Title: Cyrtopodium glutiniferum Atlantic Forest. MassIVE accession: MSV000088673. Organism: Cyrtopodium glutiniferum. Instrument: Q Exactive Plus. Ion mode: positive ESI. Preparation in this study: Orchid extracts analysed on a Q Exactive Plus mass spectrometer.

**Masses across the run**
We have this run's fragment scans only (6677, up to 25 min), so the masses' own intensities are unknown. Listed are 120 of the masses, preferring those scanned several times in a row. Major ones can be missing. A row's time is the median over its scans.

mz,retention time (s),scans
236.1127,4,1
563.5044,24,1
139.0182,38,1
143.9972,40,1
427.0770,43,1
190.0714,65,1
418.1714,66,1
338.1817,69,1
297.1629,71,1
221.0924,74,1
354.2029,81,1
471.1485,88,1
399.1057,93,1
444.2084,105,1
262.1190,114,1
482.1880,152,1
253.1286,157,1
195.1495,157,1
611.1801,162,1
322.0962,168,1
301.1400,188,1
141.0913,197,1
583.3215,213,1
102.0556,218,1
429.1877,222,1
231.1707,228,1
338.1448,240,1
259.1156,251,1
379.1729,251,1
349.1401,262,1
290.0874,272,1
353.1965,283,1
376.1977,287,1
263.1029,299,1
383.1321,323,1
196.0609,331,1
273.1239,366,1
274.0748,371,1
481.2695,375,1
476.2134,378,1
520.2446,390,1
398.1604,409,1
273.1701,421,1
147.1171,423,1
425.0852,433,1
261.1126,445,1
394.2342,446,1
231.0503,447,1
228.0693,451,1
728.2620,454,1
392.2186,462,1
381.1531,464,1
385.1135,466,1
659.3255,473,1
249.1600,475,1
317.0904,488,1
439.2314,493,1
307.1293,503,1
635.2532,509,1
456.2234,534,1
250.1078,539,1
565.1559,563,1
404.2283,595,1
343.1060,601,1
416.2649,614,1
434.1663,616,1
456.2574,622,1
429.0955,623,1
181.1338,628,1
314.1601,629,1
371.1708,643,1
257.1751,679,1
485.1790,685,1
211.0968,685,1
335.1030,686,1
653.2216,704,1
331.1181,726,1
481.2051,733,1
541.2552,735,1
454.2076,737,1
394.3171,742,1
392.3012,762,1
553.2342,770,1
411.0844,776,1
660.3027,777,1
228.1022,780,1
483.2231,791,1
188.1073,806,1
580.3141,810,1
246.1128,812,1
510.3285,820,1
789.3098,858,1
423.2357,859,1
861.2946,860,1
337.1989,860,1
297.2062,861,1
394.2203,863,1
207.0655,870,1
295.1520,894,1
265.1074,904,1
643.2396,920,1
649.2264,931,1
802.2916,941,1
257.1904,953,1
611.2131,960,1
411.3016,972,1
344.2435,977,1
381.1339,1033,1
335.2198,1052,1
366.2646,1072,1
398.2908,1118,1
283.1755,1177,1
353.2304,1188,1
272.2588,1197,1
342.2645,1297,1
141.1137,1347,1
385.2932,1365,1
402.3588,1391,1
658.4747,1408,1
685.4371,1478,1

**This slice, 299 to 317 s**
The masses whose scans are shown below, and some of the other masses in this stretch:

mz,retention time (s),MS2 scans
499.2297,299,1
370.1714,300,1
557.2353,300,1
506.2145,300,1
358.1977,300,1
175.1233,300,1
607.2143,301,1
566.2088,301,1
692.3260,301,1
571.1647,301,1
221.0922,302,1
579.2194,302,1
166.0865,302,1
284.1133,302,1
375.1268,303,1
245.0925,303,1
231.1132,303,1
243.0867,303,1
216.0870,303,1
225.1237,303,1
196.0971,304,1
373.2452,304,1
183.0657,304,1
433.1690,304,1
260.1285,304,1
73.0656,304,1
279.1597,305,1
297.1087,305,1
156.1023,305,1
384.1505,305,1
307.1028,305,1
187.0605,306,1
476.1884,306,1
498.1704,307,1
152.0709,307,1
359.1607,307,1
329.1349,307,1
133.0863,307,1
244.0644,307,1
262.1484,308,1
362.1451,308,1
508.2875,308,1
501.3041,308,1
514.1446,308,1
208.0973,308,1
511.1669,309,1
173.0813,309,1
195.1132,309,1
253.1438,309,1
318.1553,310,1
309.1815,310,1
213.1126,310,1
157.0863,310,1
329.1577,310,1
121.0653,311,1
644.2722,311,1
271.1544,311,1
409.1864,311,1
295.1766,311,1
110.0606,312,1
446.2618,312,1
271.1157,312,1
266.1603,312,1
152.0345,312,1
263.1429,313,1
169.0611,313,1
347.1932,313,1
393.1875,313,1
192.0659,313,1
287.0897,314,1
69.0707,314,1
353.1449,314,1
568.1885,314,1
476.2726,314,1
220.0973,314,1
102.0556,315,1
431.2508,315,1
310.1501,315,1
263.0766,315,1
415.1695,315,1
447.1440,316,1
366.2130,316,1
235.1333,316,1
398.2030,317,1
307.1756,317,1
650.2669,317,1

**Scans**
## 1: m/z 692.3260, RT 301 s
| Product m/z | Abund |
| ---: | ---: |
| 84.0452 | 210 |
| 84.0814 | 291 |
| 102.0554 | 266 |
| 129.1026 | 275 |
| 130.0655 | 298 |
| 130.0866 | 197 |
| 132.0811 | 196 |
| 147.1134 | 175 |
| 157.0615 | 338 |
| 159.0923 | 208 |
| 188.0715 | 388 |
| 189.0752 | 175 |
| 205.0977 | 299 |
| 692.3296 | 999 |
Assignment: Small ions: 157.0615 C6H9N2O3+, 130.0655 C9H8N+, 129.1026 C6H13N2O+, 102.0554 C4H8NO2+, 84.0814 C5H10N+. Commonly read as 130.0655 (indole methylene), 84.0814 (lysine or pipecolate immonium), though other structures fit.

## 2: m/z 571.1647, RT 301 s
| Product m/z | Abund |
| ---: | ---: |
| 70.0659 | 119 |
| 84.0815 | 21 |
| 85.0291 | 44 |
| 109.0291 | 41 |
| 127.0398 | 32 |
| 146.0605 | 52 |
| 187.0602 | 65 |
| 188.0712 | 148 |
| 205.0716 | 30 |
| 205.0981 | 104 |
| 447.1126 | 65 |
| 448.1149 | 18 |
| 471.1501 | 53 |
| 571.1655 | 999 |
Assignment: Small ions: 146.0605 C9H8NO+, 127.0398 C6H7O3+, 109.0291 C6H5O2+, 85.0291 C4H5O2+, 70.0659 C4H8N+. Commonly read as 70.0659 (proline immonium), though other structures fit.

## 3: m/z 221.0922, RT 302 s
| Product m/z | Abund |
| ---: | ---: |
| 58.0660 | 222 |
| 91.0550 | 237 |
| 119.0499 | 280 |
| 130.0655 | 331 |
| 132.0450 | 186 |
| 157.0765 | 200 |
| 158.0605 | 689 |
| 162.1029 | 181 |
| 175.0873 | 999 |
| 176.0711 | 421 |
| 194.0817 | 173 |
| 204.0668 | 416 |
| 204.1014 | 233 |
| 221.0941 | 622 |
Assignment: Losses from the precursor: NH3 to 204.0668, CH3NO to 176.0711, CH2O2 to 175.0873, CH2O2 + H2O to 157.0765. Fragments: 204.0668 C11H10NO3+, 176.0711 C10H10NO2+, 175.0873 C10H11N2O+, 158.0605 C10H8NO+, 130.0655 C9H8N+, 119.0499 C8H7O+. [M+H]+ of C11H12N2O3; best candidate, uncertain: Oxindolylalanine, NC(CC1C(=O)Nc2ccccc21)C(=O)O. (p = 0.64).
Structure candidates for C11H12N2O3 [M+H]+, most likely first: Oxindolylalanine, NC(CC1C(=O)Nc2ccccc21)C(=O)O 64%; 5-hydroxy-l-tryptophan, NC(Cc1c[nH]c2ccc(O)cc12)C(=O)O 8%; other 28%

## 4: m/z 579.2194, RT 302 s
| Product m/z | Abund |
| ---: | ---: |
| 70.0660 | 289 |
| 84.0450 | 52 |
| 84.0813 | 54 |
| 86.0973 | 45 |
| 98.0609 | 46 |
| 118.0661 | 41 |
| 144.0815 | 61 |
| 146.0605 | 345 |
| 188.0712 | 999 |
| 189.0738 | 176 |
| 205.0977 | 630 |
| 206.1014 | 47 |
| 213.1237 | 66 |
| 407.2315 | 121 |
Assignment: Peaks explained: 213.1237 C10H17N2O3+, 205.0977 C11H13N2O2+, 188.0712 C11H10NO2+, 146.0605 C9H8NO+, 144.0815 C10H10N+, 70.0660 C4H8N+. Best ion formula, uncertain: C27H35N2O12+. (p = 0.57)

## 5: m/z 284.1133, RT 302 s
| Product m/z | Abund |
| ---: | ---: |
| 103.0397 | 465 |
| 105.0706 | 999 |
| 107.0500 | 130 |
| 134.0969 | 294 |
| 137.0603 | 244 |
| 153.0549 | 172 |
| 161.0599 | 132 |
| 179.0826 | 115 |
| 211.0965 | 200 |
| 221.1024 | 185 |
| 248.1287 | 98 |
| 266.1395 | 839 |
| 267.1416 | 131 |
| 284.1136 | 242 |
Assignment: Assigned ions: 161.0599 C10H9O2+, 153.0549 C8H9O3+, 137.0603 C8H9O2+, 134.0969 C9H12N+, 105.0706 C8H9+, 103.0397 C4H7O3+. Best ion formula, uncertain: C13H18NO6+. (p = 0.77)

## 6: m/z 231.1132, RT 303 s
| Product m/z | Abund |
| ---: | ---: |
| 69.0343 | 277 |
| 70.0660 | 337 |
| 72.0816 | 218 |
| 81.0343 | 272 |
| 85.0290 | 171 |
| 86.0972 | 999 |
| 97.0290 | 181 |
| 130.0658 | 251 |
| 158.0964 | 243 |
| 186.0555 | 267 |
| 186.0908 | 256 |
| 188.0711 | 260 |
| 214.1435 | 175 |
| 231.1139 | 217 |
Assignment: Losses from the precursor: C2H7N to 186.0555. Best ion formula, uncertain: C13H15N2O2+. This scan alone may not settle the call. (p = 0.89)

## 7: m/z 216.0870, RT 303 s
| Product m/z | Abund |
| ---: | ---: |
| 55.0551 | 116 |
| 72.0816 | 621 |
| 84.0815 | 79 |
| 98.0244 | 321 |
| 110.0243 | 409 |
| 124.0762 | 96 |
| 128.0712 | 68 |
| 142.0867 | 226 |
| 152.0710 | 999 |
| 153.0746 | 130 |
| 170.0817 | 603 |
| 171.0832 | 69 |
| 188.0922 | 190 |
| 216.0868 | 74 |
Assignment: Losses from the precursor: CO to 188.0922, CH2O2 to 170.0817, CH2O2 + H2O to 152.0710, C2H2O3 to 142.0867. Fragments: 170.0817 C8H12NO3+, 152.0710 C8H10NO2+, 72.0816 C4H10N+. [M+H-H2O]+ of C9H15NO6; best candidate, uncertain: CC(C)C(NC(=O)C(O)CC(=O)O)C(=O)O. (p = 0.52).
Structure candidates, most likely first: CC(C)C(NC(=O)C(O)CC(=O)O)C(=O)O as [M+H-H2O]+ 52%; CC(C)C(NC(=O)CC(O)C(=O)O)C(=O)O as [M+H-H2O]+ 11%; 2-[[(Z)-3-carboxyprop-2-enoyl]amino]-3-methylbutanoic acid, CC(C)C(NC(=O)C=CC(=O)O)C(=O)O as [M+H]+ 4%; other 33%

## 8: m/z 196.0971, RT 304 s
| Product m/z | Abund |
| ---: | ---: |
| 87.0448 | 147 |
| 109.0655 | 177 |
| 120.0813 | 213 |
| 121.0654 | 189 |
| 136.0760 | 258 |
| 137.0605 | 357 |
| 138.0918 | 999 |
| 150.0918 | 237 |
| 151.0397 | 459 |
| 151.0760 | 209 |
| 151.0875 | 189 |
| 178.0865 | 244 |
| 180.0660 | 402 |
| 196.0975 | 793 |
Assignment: Peaks explained: 151.0397 C8H7O3+, 138.0918 C8H12NO+. C10H14NO3+; most likely C10H13NO3 as [M+H]+. No structure assigned. (p = 0.78)

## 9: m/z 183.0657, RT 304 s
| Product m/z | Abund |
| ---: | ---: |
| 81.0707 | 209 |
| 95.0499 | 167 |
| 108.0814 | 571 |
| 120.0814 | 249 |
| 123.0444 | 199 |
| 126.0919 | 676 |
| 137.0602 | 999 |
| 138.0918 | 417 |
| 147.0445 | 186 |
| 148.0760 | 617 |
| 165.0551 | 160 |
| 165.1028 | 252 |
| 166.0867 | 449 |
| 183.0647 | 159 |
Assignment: Losses from the precursor: H2O to 165.0551, 2 H2O to 147.0445, CH2O2 to 137.0602, C2H4O2 to 123.0444. Small ions: 148.0760 C9H10NO+, 123.0444 C7H7O2+, 120.0814 C8H10N+, 95.0499 C6H7O+, 81.0707 C6H9+. Commonly read as 120.0814 (phenylalanine immonium), though other structures fit.

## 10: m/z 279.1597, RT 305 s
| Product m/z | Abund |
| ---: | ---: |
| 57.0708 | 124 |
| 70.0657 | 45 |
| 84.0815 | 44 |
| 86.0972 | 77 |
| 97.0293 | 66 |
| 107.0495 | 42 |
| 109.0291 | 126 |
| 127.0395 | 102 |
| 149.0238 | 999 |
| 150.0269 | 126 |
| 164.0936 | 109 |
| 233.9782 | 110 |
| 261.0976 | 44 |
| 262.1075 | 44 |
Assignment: Assigned product ions: 149.0238 C8H5O3+, 127.0395 C6H7O3+, 109.0291 C6H5O2+, 107.0495 C7H7O+, 97.0293 C5H5O2+, 57.0708 C4H9+. C16H23O4+; most likely C16H22O4 as [M+H]+. No structure assigned. (p = 0.86). Class: Benzene and substituted derivatives.
Structure candidates for C16H22O4 [M+H]+, most likely first: Octyl hydrogen phthalate, CCCCCCCCOC(=O)c1ccccc1C(=O)O 7%; Diisobutyl phthalate, CC(C)COC(=O)c1ccccc1C(=O)OCC(C)C 7%; Dibutyl phthalate, CCCCOC(=O)c1ccccc1C(=O)OCCCC 5%; other 81%

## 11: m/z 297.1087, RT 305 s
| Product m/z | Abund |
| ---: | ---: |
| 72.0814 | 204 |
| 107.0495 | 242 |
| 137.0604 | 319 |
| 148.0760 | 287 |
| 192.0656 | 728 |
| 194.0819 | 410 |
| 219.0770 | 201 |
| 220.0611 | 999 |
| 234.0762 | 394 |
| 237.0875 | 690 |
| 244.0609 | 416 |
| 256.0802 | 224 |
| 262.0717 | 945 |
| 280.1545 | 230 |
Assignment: Losses from the precursor: H2O + NH3 to 262.0717, C2H4O2 to 237.0875. Fragments: 262.0717 C13H12NO5+, 244.0609 C13H10NO4+, 237.0875 C11H13N2O4+, 220.0611 C11H10NO4+, 194.0819 C10H12NO3+, 137.0604 C8H9O2+. C13H17N2O6+; most likely C13H16N2O6 as [M+H]+. No structure assigned. (p = 0.85).
Structure candidates for C13H16N2O6 [M+H]+, most likely first: NC(=O)CC(NC(Cc1ccc(O)cc1)C(=O)O)C(=O)O 13%; other 87%

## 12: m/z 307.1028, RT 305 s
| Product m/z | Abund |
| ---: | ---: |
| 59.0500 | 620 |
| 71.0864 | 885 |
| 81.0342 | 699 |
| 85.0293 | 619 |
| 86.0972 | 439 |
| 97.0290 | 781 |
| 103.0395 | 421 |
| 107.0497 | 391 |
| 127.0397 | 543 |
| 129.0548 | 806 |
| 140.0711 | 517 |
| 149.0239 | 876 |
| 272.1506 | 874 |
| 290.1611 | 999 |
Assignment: Losses from the precursor: C6H12O6 to 127.0397. Small ions: 129.0548 C6H9O3+, 97.0290 C5H5O2+, 85.0293 C4H5O2+, 81.0342 C5H5O+, 71.0864 C5H11+.

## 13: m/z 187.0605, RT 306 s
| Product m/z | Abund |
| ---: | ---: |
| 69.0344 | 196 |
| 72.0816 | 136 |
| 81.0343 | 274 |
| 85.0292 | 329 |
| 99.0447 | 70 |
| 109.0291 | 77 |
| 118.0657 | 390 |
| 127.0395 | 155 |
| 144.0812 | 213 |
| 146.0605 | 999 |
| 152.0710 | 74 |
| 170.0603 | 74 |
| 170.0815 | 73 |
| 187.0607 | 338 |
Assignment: Losses from the precursor: C2H4O2 to 127.0395. Composition C8H11O5+; not identified further. This scan alone may not settle the call. Much of the strong signal is not assigned to this ion.

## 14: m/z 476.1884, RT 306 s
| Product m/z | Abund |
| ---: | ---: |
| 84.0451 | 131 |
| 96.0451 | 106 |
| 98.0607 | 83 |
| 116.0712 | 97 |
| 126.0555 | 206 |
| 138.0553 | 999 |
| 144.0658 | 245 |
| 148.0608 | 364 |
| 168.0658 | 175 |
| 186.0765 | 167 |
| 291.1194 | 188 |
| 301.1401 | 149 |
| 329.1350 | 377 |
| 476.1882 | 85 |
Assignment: Fragment formulas: 148.0608 C5H10NO4+, 144.0658 C6H10NO3+, 138.0553 C7H8NO2+, 126.0555 C6H8NO2+. [M+H]+ of C19H29N3O11: (anNAM)-Ae, CC(=O)NC1C2OCC(O2)C(O)C1OC(C)C(=O)NC(C)C(=O)NC(CCC(=O)O)C(=O)O, or an isomer much like it. (p = 0.94).
Structure candidates, most likely first: (anNAM)-Ae, CC(=O)NC1C2OCC(O2)C(O)C1OC(C)C(=O)NC(C)C(=O)NC(CCC(=O)O)C(=O)O as [M+H]+ 28%; CC(=O)NC1C(O)OC(CO)C(O)C1OC(C)C(=O)NC(C)C(=O)NC(CCC(=O)O)C(=O)O as [M+H-H2O]+ 16%; other 56%

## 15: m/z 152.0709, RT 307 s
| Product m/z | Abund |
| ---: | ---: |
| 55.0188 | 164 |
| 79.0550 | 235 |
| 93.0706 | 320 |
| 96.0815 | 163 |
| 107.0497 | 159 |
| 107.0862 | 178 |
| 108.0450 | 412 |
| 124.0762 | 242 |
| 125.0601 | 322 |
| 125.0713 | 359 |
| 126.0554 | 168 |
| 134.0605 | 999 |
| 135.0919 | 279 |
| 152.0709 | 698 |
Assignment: Assigned ions: 134.0605 C8H8NO+, 125.0601 C7H9O2+, 108.0450 C6H6NO+. Composition C8H10NO2+; not identified further. May be an in-source fragment. (p = 0.99)

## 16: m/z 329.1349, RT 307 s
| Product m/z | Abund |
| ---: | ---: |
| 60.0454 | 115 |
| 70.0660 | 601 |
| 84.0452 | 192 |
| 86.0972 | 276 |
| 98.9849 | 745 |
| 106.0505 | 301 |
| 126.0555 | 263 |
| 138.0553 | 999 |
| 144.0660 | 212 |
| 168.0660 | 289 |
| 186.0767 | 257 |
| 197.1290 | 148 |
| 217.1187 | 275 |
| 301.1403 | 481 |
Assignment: Losses from the precursor: CO to 301.1403, C8H13NO5 to 126.0555. Small ions: 168.0660 C8H10NO3+, 138.0553 C7H8NO2+, 106.0505 C3H8NO3+, 86.0972 C5H12N+, 70.0660 C4H8N+. Commonly read as 86.0972 (leucine or isoleucine immonium), 70.0660 (proline immonium), though other structures fit.

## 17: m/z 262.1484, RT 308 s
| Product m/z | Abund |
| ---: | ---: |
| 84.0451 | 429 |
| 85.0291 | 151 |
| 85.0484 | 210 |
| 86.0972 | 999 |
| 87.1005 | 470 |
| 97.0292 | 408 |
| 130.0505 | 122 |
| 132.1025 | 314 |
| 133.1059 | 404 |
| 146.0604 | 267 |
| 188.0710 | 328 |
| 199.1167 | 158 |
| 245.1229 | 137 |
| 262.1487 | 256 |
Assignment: Losses from the precursor: NH3 to 245.1229, C5H7NO3 to 133.1059. C11H21N2O5+; most likely C11H20N2O5 as [M+H]+. No structure assigned. What was isolated is the M+1 isotope of that ion. (p = 0.81)

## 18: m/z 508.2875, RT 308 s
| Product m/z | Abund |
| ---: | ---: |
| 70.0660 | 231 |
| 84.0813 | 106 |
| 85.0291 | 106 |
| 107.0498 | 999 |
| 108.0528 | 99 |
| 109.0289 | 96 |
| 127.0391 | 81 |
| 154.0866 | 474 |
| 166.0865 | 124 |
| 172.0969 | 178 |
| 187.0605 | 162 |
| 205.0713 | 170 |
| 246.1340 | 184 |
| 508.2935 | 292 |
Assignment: Small ions: 154.0866 C8H12NO2+, 107.0498 C7H7O+, 85.0291 C4H5O2+, 84.0813 C5H10N+, 70.0660 C4H8N+. Commonly read as 70.0660 (proline immonium), though other structures fit.

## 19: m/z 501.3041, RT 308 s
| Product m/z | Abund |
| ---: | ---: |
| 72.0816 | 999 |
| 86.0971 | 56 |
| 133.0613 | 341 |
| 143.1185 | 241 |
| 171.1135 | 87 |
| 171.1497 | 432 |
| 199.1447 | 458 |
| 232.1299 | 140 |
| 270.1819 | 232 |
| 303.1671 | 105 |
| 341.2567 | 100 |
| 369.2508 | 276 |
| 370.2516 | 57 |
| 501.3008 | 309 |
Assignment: Best ion formula, uncertain: C22H41N6O7+. Another ion of the same compound would help confirm this. (p = 0.70)

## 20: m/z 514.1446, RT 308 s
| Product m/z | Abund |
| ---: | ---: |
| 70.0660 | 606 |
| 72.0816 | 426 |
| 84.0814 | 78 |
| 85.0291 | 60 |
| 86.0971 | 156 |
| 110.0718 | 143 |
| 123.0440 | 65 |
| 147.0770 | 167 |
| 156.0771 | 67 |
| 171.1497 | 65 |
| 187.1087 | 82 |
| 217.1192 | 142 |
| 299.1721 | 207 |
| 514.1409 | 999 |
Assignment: Elutes with scan 14, and together they fit one molecule, C19H29N3O11, as [M+H]+ there and [M+K]+ here. Without that clue: Small ions: 147.0770 C5H11N2O3+, 110.0718 C5H8N3+, 86.0971 C5H12N+, 72.0816 C4H10N+, 70.0660 C4H8N+. Commonly read as 110.0718 (histidine immonium), 86.0971 (leucine or isoleucine immonium), 70.0660 (proline immonium), though other structures fit.

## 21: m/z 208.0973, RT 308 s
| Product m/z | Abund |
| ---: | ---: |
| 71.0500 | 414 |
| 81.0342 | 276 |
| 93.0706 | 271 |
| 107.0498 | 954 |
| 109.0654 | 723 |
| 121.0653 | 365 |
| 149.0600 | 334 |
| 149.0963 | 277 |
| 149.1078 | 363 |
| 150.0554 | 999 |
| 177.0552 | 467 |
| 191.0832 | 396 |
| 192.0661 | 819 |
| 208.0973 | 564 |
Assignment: Fragment formulas: 192.0661 C10H10NO3+, 177.0552 C10H9O3+, 150.0554 C8H8NO2+, 109.0654 C7H9O+, 107.0498 C7H7O+, 71.0500 C4H7O+. Composition C11H14NO3+; not identified further. (p = 0.99)

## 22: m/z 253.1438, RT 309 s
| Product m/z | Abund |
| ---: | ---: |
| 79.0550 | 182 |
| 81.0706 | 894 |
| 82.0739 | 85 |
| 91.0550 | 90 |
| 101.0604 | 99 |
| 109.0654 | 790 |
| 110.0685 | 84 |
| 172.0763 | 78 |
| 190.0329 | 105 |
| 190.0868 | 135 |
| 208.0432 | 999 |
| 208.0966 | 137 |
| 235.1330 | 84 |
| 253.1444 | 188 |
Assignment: Composition C14H21O4+; not identified further. (p = 1.00)

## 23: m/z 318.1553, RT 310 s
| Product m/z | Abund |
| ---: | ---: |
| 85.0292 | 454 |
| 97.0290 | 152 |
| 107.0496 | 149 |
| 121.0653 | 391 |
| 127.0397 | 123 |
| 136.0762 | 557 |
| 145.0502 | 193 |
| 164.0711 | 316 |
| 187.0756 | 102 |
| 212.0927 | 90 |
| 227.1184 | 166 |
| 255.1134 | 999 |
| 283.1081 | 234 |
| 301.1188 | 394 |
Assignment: Peaks explained: 164.0711 C9H10NO2+, 145.0502 C6H9O4+, 121.0653 C8H9O+, 85.0292 C4H5O2+. Composition C14H24NO7+; not identified further. (p = 1.00)

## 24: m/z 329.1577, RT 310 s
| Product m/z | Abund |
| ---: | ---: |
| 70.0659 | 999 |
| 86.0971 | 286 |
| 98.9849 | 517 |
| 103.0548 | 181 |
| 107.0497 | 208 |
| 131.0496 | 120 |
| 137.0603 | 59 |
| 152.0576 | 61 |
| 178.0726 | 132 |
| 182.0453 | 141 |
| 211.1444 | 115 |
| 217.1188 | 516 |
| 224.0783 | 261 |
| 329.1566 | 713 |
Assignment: Small ions: 107.0497 C7H7O+, 103.0548 C8H7+, 86.0971 C5H12N+, 70.0659 C4H8N+. Commonly read as 86.0971 (leucine or isoleucine immonium), 70.0659 (proline immonium), though other structures fit.

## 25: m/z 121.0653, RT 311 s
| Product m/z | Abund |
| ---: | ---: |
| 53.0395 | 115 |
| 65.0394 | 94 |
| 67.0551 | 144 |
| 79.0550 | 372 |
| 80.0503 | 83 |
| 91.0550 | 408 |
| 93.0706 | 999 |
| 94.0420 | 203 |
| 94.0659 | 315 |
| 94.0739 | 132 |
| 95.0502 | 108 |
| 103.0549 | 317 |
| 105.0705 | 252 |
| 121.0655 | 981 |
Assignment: Fragments: 103.0549 C8H7+, 93.0706 C7H9+, 91.0550 C7H7+, 79.0550 C6H7+, 67.0551 C5H7+, 53.0395 C4H5+. Composition C8H9O+; not identified further. May be an in-source fragment. (p = 1.00)

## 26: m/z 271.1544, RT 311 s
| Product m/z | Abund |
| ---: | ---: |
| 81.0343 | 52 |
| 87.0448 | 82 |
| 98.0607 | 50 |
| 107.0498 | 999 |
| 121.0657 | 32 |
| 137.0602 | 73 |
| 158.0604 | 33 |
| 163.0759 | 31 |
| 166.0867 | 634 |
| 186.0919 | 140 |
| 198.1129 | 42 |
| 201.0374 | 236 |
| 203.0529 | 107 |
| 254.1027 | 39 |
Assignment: Composition C14H23O5+; not identified further. Another ion of the same compound would help confirm this.

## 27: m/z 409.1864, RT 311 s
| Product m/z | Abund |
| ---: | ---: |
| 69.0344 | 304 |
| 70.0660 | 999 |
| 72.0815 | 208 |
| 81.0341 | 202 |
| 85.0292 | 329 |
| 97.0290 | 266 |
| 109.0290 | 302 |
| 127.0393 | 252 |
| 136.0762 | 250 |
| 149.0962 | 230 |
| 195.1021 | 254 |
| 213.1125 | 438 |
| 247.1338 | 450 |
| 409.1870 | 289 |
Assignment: Losses from the precursor: C6H10O5 to 247.1338. Small ions: 127.0393 C6H7O3+, 109.0290 C6H5O2+, 97.0290 C5H5O2+, 85.0292 C4H5O2+, 70.0660 C4H8N+. Commonly read as 70.0660 (proline immonium), though other structures fit.

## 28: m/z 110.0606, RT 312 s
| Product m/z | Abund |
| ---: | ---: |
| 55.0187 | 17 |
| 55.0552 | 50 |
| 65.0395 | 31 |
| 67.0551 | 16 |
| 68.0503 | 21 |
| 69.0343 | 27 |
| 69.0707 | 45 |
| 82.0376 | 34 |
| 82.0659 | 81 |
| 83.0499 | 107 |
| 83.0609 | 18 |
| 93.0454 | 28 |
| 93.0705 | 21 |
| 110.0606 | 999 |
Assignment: Losses from the precursor: HCN to 83.0499, CO to 82.0659, C2H2O to 68.0503, CH3NO to 65.0395. Assigned product ions: 83.0499 C5H7O+, 82.0659 C5H8N+. C6H8NO+; most likely C6H7NO as [M+H]+. No structure assigned. (p = 0.70)

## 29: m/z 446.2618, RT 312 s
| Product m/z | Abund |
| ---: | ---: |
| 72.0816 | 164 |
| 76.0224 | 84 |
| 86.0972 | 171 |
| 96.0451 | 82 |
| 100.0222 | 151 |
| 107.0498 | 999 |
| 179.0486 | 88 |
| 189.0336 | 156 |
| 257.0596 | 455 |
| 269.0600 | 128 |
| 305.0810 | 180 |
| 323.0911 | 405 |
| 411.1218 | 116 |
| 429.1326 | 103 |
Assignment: Small ions: 107.0498 C7H7O+, 96.0451 C5H6NO+, 86.0972 C5H12N+, 72.0816 C4H10N+. Commonly read as 86.0972 (leucine or isoleucine immonium), though other structures fit.

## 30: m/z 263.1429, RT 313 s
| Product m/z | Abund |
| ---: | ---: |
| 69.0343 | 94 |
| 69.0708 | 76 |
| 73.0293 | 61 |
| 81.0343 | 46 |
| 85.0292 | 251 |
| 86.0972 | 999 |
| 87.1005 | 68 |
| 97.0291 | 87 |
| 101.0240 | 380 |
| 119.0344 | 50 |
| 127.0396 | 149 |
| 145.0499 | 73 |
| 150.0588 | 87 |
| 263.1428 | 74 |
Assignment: C11H23N2O3S+; most likely C11H22N2O3S as [M+H]+. No structure assigned. (p = 0.89)

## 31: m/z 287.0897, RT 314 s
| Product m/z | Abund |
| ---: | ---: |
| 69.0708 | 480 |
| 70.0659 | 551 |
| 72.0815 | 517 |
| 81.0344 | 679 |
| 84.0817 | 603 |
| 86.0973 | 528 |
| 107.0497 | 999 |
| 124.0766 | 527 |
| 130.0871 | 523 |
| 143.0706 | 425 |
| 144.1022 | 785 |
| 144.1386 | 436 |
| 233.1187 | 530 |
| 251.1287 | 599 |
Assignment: Small ions: 144.1022 C7H14NO2+, 107.0497 C7H7O+, 84.0817 C5H10N+, 81.0344 C5H5O+, 70.0659 C4H8N+. Commonly read as 84.0817 (lysine or pipecolate immonium), 70.0659 (proline immonium), though other structures fit.

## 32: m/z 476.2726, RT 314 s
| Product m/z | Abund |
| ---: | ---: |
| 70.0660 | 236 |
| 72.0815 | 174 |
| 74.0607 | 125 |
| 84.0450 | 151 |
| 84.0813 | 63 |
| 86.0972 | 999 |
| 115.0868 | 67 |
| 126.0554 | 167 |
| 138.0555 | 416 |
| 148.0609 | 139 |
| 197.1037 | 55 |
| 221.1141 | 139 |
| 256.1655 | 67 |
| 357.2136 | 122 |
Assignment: Small ions: 138.0555 C7H8NO2+, 126.0554 C6H8NO2+, 86.0972 C5H12N+, 72.0815 C4H10N+, 70.0660 C4H8N+. Commonly read as 86.0972 (leucine or isoleucine immonium), 70.0660 (proline immonium), though other structures fit.

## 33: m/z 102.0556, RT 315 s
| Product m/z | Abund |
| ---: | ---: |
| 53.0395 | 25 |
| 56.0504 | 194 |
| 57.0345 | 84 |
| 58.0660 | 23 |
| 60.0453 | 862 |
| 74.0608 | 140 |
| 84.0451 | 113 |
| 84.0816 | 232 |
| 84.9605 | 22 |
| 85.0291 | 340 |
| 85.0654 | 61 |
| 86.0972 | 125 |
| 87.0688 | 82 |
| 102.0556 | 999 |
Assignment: Fragment formulas: 85.0291 C4H5O2+, 74.0608 C3H8NO+, 60.0453 C2H6NO+, 56.0504 C3H6N+. Composition C4H8NO2+; not identified further. (p = 0.99)

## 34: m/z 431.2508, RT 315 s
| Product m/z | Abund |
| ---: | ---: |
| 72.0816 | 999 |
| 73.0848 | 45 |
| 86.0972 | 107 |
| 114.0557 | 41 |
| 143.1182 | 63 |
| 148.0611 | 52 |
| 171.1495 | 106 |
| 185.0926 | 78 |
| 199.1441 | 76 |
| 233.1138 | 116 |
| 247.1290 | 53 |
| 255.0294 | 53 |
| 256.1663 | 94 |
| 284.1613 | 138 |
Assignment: Assigned product ions: 284.1613 C13H22N3O4+, 233.1138 C9H17N2O5+, 72.0816 C4H10N+. C19H35N4O7+; most likely C19H34N4O7 as [M+H]+. No structure assigned. (p = 0.79)

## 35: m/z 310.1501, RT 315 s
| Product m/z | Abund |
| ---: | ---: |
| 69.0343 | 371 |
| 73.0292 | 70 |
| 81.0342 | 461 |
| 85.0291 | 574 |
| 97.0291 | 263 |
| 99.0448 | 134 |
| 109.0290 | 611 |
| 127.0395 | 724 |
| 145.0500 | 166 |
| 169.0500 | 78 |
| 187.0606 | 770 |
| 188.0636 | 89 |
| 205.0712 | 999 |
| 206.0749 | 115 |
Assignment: Fragment formulas: 205.0712 C8H13O6+, 127.0395 C6H7O3+, 109.0290 C6H5O2+, 85.0291 C4H5O2+. C12H24NO8+; most likely C12H20O8 as [M+NH4]+. No structure assigned. (p = 0.99)

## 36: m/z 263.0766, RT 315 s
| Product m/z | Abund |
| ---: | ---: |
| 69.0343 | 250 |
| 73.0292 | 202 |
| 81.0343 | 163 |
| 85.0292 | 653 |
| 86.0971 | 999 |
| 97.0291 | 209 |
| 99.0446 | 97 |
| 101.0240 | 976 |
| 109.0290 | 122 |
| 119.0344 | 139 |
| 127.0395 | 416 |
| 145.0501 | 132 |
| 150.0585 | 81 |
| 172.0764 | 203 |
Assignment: Losses from the precursor: C6H10O5 to 101.0240. Small ions: 127.0395 C6H7O3+, 101.0240 C4H5O3+, 97.0291 C5H5O2+, 85.0292 C4H5O2+, 69.0343 C4H5O+.

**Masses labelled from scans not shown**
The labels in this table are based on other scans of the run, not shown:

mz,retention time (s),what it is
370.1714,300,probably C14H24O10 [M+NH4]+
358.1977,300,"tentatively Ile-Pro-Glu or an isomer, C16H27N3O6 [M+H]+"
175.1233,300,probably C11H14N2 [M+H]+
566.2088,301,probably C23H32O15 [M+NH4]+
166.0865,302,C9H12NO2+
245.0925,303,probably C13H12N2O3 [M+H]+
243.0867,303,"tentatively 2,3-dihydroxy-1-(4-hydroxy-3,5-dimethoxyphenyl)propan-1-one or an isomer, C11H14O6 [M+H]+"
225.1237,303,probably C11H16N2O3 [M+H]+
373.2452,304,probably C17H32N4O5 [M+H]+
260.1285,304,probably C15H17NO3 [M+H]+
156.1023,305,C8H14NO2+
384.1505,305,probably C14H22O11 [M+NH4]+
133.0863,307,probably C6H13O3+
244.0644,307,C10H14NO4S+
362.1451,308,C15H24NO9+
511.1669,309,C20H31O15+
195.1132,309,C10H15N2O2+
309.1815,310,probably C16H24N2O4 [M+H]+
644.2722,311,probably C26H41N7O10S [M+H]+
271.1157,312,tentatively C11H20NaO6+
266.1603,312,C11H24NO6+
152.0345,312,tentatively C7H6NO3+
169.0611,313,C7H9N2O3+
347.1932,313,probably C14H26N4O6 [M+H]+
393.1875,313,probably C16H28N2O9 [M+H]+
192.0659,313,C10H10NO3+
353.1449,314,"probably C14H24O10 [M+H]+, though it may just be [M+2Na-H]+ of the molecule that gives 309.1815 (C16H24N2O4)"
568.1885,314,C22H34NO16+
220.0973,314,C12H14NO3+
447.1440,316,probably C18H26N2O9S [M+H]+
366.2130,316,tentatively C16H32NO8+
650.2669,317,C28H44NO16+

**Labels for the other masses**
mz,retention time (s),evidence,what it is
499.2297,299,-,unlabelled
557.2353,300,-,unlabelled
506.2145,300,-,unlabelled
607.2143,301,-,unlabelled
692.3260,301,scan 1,unlabelled
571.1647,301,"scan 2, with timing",probably [M+Na]+ of the molecule that gives 566.2088 (C23H32O15)
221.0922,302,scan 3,"tentatively Oxindolylalanine, C11H12N2O3 [M+H]+"
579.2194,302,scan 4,tentatively C27H35N2O12+
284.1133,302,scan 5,tentatively C13H18NO6+
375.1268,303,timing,probably [M+Na]+ of the molecule that gives 370.1714 (C14H24O10)
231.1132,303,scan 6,tentatively C13H15N2O2+
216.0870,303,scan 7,"tentatively CC(C)C(NC(=O)C(O)CC(=O)O)C(=O)O, C9H15NO6 [M+H-H2O]+"
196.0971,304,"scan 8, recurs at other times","probably C10H13NO3 [M+H]+ (perhaps background, or a peak's tail)"
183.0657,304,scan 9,unlabelled
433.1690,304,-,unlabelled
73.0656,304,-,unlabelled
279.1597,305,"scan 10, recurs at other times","probably C16H22O4 [M+H]+ (perhaps background, or a peak's tail)"
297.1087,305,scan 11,probably C13H16N2O6 [M+H]+
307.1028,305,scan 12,unlabelled
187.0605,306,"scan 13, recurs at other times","probably C8H11O5+ (the spectrum may be mixed) (perhaps background, or a peak's tail)"
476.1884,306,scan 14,"(anNAM)-Ae or an isomer, C19H29N3O11 [M+H]+"
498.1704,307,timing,probably [M+Na]+ of the molecule that gives 476.1884 ((anNAM)-Ae or an isomer)
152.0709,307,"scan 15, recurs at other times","C8H10NO2+ (perhaps background, or a peak's tail)"
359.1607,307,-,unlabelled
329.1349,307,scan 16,unlabelled
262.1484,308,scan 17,perhaps an isotope peak of C11H21N2O5+
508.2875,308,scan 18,unlabelled
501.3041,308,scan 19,tentatively C22H41N6O7+
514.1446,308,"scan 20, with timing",probably [M+K]+ of the molecule that gives 476.1884 ((anNAM)-Ae or an isomer)
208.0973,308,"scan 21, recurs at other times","C11H14NO3+ (perhaps background, or a peak's tail)"
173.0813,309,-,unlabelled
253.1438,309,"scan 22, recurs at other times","C14H21O4+ (perhaps background, or a peak's tail)"
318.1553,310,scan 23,C14H24NO7+
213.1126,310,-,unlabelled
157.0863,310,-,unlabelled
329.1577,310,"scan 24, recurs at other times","unlabelled (perhaps background, or a peak's tail)"
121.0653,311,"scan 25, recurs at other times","C8H9O+ (perhaps background, or a peak's tail)"
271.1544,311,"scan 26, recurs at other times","probably C14H23O5+ (perhaps background, or a peak's tail)"
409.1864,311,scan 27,unlabelled
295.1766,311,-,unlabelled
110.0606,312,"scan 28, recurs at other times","probably C6H7NO [M+H]+ (perhaps background, or a peak's tail)"
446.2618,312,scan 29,unlabelled
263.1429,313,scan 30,probably C11H22N2O3S [M+H]+
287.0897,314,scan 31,unlabelled
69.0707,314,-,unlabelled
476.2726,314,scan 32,unlabelled
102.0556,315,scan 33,C4H8NO2+
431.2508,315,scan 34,probably C19H34N4O7 [M+H]+
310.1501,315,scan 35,probably C12H20O8 [M+NH4]+
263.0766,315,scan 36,unlabelled
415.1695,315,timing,probably [M+Na]+ of the molecule that gives 393.1875 (C16H28N2O9)
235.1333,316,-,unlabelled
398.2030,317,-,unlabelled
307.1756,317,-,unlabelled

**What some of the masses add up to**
- At 300 s, 2 masses probably come from one molecule, C14H24O10: 370.1714 [M+NH4]+ and 375.1268 [M+Na]+.
- At 301 s, 2 masses probably come from one molecule, C23H32O15: 566.2088 [M+NH4]+ and 571.1647 [M+Na]+.
- At 306 s, 3 masses probably come from one molecule, (anNAM)-Ae or an isomer (C19H29N3O11): 476.1884 [M+H]+, 498.1704 [M+Na]+ and 514.1446 [M+K]+.
- At 313 s, 2 masses probably come from one molecule, C16H28N2O9: 393.1875 [M+H]+ and 415.1695 [M+Na]+.